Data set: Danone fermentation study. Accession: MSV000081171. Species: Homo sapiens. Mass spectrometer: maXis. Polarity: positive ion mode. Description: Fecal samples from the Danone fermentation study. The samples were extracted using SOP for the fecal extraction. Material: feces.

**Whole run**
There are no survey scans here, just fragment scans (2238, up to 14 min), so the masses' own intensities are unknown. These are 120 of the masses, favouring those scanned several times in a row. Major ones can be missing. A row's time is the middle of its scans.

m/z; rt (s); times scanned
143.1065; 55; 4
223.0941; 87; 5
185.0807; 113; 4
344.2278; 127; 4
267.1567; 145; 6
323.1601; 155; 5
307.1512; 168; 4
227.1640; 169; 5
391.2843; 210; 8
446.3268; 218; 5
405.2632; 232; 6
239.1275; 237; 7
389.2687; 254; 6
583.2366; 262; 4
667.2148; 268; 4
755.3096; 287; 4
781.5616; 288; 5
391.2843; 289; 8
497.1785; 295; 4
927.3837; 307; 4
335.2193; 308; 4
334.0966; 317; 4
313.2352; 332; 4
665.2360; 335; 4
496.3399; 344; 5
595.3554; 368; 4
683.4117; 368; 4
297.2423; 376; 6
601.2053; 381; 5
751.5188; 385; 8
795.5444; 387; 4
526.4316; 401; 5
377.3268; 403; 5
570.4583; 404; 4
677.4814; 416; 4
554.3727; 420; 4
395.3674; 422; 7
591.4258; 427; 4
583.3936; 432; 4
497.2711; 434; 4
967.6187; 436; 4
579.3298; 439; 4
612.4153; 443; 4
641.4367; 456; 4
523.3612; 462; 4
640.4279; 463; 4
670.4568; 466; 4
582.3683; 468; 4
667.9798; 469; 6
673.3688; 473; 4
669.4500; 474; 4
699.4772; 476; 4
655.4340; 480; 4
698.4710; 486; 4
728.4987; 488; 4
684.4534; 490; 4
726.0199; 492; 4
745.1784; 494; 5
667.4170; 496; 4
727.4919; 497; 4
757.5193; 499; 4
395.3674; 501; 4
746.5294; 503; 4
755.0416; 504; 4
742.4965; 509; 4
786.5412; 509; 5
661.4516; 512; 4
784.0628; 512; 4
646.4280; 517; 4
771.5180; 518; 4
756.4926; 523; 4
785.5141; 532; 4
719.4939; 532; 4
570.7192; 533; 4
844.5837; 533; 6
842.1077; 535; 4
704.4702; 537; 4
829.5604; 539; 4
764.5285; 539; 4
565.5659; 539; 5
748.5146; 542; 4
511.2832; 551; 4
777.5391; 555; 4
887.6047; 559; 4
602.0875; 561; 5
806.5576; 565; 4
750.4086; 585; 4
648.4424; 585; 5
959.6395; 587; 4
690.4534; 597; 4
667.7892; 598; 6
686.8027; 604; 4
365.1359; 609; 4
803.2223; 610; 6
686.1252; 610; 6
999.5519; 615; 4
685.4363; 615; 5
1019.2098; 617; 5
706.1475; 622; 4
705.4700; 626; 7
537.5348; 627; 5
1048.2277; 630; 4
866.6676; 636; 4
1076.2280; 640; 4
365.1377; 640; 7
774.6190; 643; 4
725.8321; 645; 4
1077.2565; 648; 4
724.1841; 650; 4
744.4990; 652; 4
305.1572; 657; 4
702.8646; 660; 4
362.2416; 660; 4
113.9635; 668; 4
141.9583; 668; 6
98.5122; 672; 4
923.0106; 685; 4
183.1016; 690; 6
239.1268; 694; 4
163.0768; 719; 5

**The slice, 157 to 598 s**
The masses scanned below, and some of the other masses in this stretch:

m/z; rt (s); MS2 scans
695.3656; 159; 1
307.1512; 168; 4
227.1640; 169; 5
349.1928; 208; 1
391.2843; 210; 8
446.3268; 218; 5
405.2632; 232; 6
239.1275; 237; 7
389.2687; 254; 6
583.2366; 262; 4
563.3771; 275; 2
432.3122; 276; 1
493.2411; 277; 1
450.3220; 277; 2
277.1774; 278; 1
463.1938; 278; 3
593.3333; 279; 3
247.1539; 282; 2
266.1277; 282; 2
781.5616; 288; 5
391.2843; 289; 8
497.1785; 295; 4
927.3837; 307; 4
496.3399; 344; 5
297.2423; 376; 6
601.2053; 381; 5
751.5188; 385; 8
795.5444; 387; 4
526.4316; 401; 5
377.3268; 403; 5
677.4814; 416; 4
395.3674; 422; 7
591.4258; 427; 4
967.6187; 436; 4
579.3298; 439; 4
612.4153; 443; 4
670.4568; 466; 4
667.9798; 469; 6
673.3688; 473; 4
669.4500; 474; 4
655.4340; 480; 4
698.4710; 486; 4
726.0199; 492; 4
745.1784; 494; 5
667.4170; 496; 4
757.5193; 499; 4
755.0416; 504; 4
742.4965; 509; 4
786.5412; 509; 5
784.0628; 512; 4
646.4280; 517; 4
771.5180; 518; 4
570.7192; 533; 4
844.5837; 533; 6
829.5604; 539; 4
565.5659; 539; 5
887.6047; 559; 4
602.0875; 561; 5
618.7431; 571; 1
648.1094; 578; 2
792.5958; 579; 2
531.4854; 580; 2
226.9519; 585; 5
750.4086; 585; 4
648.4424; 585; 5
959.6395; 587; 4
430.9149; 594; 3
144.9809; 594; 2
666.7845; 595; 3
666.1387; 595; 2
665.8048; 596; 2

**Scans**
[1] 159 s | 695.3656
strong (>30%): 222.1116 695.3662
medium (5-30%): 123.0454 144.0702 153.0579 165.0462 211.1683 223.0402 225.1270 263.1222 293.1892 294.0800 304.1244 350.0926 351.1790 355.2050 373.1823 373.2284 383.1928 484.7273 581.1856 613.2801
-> Tentative composition C37H51N4O9+. A better scan would help confirm this.
Chance of each structure for C37H50N4O9 [M+H]+: NCCCN(CCCCN(CCCNC(=O)CCc1ccc(O)c(O)c1)C(=O)CCc1ccc(O)c(O)c1)C(=O)CCc1ccc(O)c(O)c1 (0.18); O=C(CCc1ccc(O)c(O)c1)NCCCNCCCCN(CCCNC(=O)CCc1ccc(O)c(O)c1)C(=O)CCc1ccc(O)c(O)c1 (in silico) (0.07); other (0.75)
Peak formulas, by exact mass: 153.0579 C11H7N+•; 211.1683 C13H23O2+; 222.1116 C12H16NO3+; 225.1270 C16H17O+; 293.1892 C21H25O+; 294.0800 C8H14N4O8+•; 304.1244 C24H16+•; 350.0926 C22H12N3O2+; 351.1790 C19H27O6+; 355.2050 C26H27O+; 373.1823 C28H23N+•; 383.1928 C17H27N4O6+; 695.3662 C37H51N4O9+ precursor

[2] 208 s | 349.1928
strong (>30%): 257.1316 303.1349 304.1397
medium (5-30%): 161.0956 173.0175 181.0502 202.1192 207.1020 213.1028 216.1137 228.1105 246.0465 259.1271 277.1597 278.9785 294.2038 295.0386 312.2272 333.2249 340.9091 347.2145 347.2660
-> Not annotated.

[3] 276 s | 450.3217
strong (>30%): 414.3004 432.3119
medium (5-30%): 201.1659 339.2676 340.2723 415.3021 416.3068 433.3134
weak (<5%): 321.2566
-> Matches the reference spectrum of Glycoursodeoxycholic acid. Formula C26H43NO5, ion [M+H]+, structure CC(CCC(=O)NCC(=O)O)C1CCC2C3C(O)CC4CC(O)CCC4(C)C3CCC12C. Ambiguous: Glycohyodeoxycholic acid (CC(CCC(=O)NCC(=O)O)C1CCC2C3CC(O)C4CC(O)CCC4(C)C3CCC12C) fits too. (Lipids and lipid-like molecules > Steroids and steroid derivatives).
Peak formulas, by exact mass: 321.2566 C24H33+; 339.2676 C24H35O+; 414.3004 C26H40NO3+ (loss of 2 H2O); 432.3119 C26H42NO4+ (loss of H2O)

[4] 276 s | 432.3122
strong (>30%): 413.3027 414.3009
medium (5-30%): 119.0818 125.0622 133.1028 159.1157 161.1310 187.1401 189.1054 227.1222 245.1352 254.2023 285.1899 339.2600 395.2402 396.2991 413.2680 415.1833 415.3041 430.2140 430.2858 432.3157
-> Appears at about the same time as scan 3, and together they fit one molecule, C26H43NO5, as [M+H]+ there and [M+H-H2O]+ here. So this ion is probably C26H42NO4+.

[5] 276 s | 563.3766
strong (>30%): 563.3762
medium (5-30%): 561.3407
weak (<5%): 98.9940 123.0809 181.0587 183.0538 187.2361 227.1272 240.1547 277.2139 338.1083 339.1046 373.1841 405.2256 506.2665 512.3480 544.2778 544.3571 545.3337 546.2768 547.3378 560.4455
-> Tentative composition C27H56NaO10+. Another ion of the same compound would help confirm this.

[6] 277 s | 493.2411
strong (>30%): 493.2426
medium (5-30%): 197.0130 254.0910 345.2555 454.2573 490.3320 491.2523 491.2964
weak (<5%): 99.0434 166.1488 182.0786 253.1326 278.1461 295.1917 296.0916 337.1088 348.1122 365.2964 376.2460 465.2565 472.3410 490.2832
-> Tentative composition C24H38NaO9+. Another ion of the same compound would help confirm this.

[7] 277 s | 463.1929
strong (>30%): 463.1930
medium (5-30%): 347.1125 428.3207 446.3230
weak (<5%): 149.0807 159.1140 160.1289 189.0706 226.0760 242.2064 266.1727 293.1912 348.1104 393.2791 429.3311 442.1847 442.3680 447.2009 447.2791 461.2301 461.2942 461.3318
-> Tentative composition C22H32NaO9+.

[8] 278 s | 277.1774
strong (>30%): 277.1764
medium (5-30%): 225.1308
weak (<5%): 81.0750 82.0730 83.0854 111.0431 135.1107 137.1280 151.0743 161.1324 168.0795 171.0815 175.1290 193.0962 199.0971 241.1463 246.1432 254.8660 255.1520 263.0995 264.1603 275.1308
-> Tentative composition C15H26NaO3+. A better scan would help confirm this.

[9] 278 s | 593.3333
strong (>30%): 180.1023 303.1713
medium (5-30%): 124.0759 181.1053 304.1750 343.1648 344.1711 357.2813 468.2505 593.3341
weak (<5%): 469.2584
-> Tentatively Urobilinogen, CCC1=C(C)C(Cc2[nH]c(Cc3[nH]c(CC4NC(=O)C(C)=C4CC)c(C)c3CCC(=O)O)c(CCC(=O)O)c2C)NC1=O (C33H44N4O6, [M+H]+). Likely class: Tetrapyrroles and derivatives.
Chance of each structure for C33H44N4O6 [M+H]+: Urobilinogen, CCC1=C(C)C(Cc2[nH]c(Cc3[nH]c(CC4NC(=O)C(C)=C4CC)c(C)c3CCC(=O)O)c(CCC(=O)O)c2C)NC1=O (0.69); CCC1=C(C)C(Cc2[nH]c(Cc3[nH]c(CC4NC(=O)C(CC)=C4C)c(C)c3CCC(=O)O)c(CCC(=O)O)c2C)NC1=O (0.06); other (0.25)
Peak formulas, by exact mass: 124.0759 C7H10NO+; 180.1023 C10H14NO2+; 343.1648 C19H23N2O4+; 469.2584 C28H37O6+; 593.3341 C33H45N4O6+ precursor

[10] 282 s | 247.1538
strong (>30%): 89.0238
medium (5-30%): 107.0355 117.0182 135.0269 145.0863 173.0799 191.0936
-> C12H23O5+; most likely C12H22O5 as [M+H]+. No structure assigned. A better scan would help confirm this.
Chance of each structure for C12H22O5 [M+H]+: dibutyl (s)-malate, CCCCOC(=O)CC(O)C(=O)OCCCC (0.17); butyl 2-(2-butoxy-2-oxoethoxy)acetate, CCCCOC(=O)COCC(=O)OCCCC (0.05); other (0.78)
Peak formulas, by exact mass: 89.0238 C3H5O3+; 117.0182 C4H5O4+; 145.0863 C7H13O3+; 173.0799 C8H13O4+ (loss of C4H10O)

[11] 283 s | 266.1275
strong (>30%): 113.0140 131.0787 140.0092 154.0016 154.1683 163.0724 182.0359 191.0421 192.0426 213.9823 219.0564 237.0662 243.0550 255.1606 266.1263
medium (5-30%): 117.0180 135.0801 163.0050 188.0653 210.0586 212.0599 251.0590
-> Small ions: 135.0801 C9H11O+.

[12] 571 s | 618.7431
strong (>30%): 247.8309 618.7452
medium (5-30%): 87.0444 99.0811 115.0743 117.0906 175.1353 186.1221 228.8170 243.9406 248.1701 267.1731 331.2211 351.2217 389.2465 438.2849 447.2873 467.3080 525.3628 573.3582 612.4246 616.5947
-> Small ions: 117.0906 C6H13O2+, 87.0444 C4H7O2+.

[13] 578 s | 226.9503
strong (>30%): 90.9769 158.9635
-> Reads as salt cluster ion. A better scan would help confirm this.

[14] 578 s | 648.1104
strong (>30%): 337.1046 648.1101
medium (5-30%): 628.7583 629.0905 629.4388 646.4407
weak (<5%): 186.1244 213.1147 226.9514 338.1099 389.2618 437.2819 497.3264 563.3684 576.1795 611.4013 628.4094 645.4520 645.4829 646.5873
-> Tentative formulas, best first: C20H31N3O17PS+ 0.10.

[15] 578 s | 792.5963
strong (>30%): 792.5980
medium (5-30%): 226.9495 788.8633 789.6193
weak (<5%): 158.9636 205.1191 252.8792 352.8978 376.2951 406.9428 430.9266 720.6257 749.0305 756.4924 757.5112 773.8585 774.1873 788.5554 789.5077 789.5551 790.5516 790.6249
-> Ion formula C44H83NNaO9+; adduct and structure open. Another ion of the same compound would help confirm this.

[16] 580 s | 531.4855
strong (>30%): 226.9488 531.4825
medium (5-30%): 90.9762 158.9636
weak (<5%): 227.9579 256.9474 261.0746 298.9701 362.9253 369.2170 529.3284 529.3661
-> Ion formula C32H64N2NaO2+; adduct and structure open. Another ion of the same compound would help confirm this.

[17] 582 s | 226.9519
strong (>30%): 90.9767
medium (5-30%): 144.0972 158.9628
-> Reads as salt cluster ion.

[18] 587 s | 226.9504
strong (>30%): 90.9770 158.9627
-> Reads as salt cluster ion.

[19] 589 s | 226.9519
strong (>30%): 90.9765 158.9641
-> Reads as salt cluster ion.

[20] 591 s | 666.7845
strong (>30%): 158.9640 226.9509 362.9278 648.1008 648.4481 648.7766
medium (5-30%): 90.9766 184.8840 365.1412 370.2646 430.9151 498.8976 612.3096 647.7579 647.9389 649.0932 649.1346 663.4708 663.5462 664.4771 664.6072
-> Reads as inorganic or metal-containing ion. A better scan would help confirm this.

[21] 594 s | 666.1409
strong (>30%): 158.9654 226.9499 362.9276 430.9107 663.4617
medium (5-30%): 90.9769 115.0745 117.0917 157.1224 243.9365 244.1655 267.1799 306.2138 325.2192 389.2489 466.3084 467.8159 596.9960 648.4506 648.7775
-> Reads as inorganic or metal-containing ion.

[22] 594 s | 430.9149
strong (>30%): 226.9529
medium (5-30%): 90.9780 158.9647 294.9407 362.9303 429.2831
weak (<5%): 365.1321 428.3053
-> Reads as salt cluster ion.

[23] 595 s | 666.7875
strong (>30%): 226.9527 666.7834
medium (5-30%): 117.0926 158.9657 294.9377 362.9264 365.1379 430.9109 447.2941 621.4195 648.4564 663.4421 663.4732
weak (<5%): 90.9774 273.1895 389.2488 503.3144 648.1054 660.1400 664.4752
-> Reads as inorganic or metal-containing ion. A better scan would help confirm this.

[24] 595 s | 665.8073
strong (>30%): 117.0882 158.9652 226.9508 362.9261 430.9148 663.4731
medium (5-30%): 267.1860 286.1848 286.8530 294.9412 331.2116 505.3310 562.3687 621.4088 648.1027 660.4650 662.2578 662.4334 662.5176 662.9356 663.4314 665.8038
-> Reads as inorganic or metal-containing ion. A better scan would help confirm this.

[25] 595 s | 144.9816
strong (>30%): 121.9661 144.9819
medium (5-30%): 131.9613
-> Reads as inorganic or metal-containing ion.

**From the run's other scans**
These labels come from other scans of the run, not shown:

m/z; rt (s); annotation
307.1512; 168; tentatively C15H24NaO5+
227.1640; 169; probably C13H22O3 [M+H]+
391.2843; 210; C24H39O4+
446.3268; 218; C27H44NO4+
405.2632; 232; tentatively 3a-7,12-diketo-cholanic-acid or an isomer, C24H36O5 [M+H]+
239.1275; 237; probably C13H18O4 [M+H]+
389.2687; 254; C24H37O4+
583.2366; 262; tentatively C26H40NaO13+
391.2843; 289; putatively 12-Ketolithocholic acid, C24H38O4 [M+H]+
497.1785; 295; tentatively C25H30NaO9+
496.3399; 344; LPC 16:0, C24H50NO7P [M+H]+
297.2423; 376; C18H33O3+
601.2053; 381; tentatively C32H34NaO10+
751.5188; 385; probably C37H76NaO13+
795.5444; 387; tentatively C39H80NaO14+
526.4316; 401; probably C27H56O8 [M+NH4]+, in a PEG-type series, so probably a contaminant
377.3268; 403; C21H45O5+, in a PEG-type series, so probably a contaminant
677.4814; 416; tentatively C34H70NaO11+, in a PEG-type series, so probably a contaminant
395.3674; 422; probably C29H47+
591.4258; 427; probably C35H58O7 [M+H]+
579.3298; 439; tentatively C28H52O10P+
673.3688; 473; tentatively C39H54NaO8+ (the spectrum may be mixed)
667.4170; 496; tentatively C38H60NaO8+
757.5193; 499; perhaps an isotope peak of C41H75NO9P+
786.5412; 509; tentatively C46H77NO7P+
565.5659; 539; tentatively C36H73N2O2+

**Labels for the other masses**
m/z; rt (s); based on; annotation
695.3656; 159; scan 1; tentatively C37H51N4O9+
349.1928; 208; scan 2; unknown
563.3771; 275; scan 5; tentatively C27H56NaO10+
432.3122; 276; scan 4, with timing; probably [M+H-H2O]+ of the molecule that gives 450.3220 (putatively Glycoursodeoxycholic acid or an isomer)
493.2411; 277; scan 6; tentatively C24H38NaO9+
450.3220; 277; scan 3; putatively Glycoursodeoxycholic acid or an isomer, C26H43NO5 [M+H]+
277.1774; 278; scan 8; tentatively C15H26NaO3+
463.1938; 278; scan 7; tentatively C22H32NaO9+
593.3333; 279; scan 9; tentatively Urobilinogen, C33H44N4O6 [M+H]+
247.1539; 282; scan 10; probably C12H22O5 [M+H]+
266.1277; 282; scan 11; unknown
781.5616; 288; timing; probably [2M+H]+ of the molecule that gives 391.2843 (putatively 12-Ketolithocholic acid)
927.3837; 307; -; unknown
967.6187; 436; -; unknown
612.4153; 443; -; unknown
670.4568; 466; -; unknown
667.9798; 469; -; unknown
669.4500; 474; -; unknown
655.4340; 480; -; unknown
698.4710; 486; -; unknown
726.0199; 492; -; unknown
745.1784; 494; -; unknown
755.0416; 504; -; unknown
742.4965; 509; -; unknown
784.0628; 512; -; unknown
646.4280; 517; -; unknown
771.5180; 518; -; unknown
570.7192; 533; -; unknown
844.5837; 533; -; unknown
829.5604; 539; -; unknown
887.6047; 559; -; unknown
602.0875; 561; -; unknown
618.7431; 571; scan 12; unknown
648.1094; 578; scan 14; unknown
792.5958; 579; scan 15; probably C44H83NNaO9+
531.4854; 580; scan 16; probably C32H64N2NaO2+
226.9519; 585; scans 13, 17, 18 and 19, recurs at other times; probably a salt cluster ion (perhaps background, or a peak's tail)
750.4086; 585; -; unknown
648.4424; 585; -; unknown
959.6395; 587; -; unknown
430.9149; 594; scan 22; probably a salt cluster ion
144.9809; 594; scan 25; probably an inorganic or metal-containing ion
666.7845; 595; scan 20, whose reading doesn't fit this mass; unknown
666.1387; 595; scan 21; probably an inorganic or metal-containing ion
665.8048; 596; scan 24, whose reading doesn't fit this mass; unknown

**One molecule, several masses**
- At 277 s, 2 masses probably come from one molecule, putatively Glycoursodeoxycholic acid or an isomer (C26H43NO5): 450.3220 [M+H]+ and 432.3122 [M+H-H2O]+.
- At 289 s, 2 masses probably come from one molecule, putatively 12-Ketolithocholic acid (C24H38O4): 391.2843 [M+H]+ and 781.5616 [2M+H]+.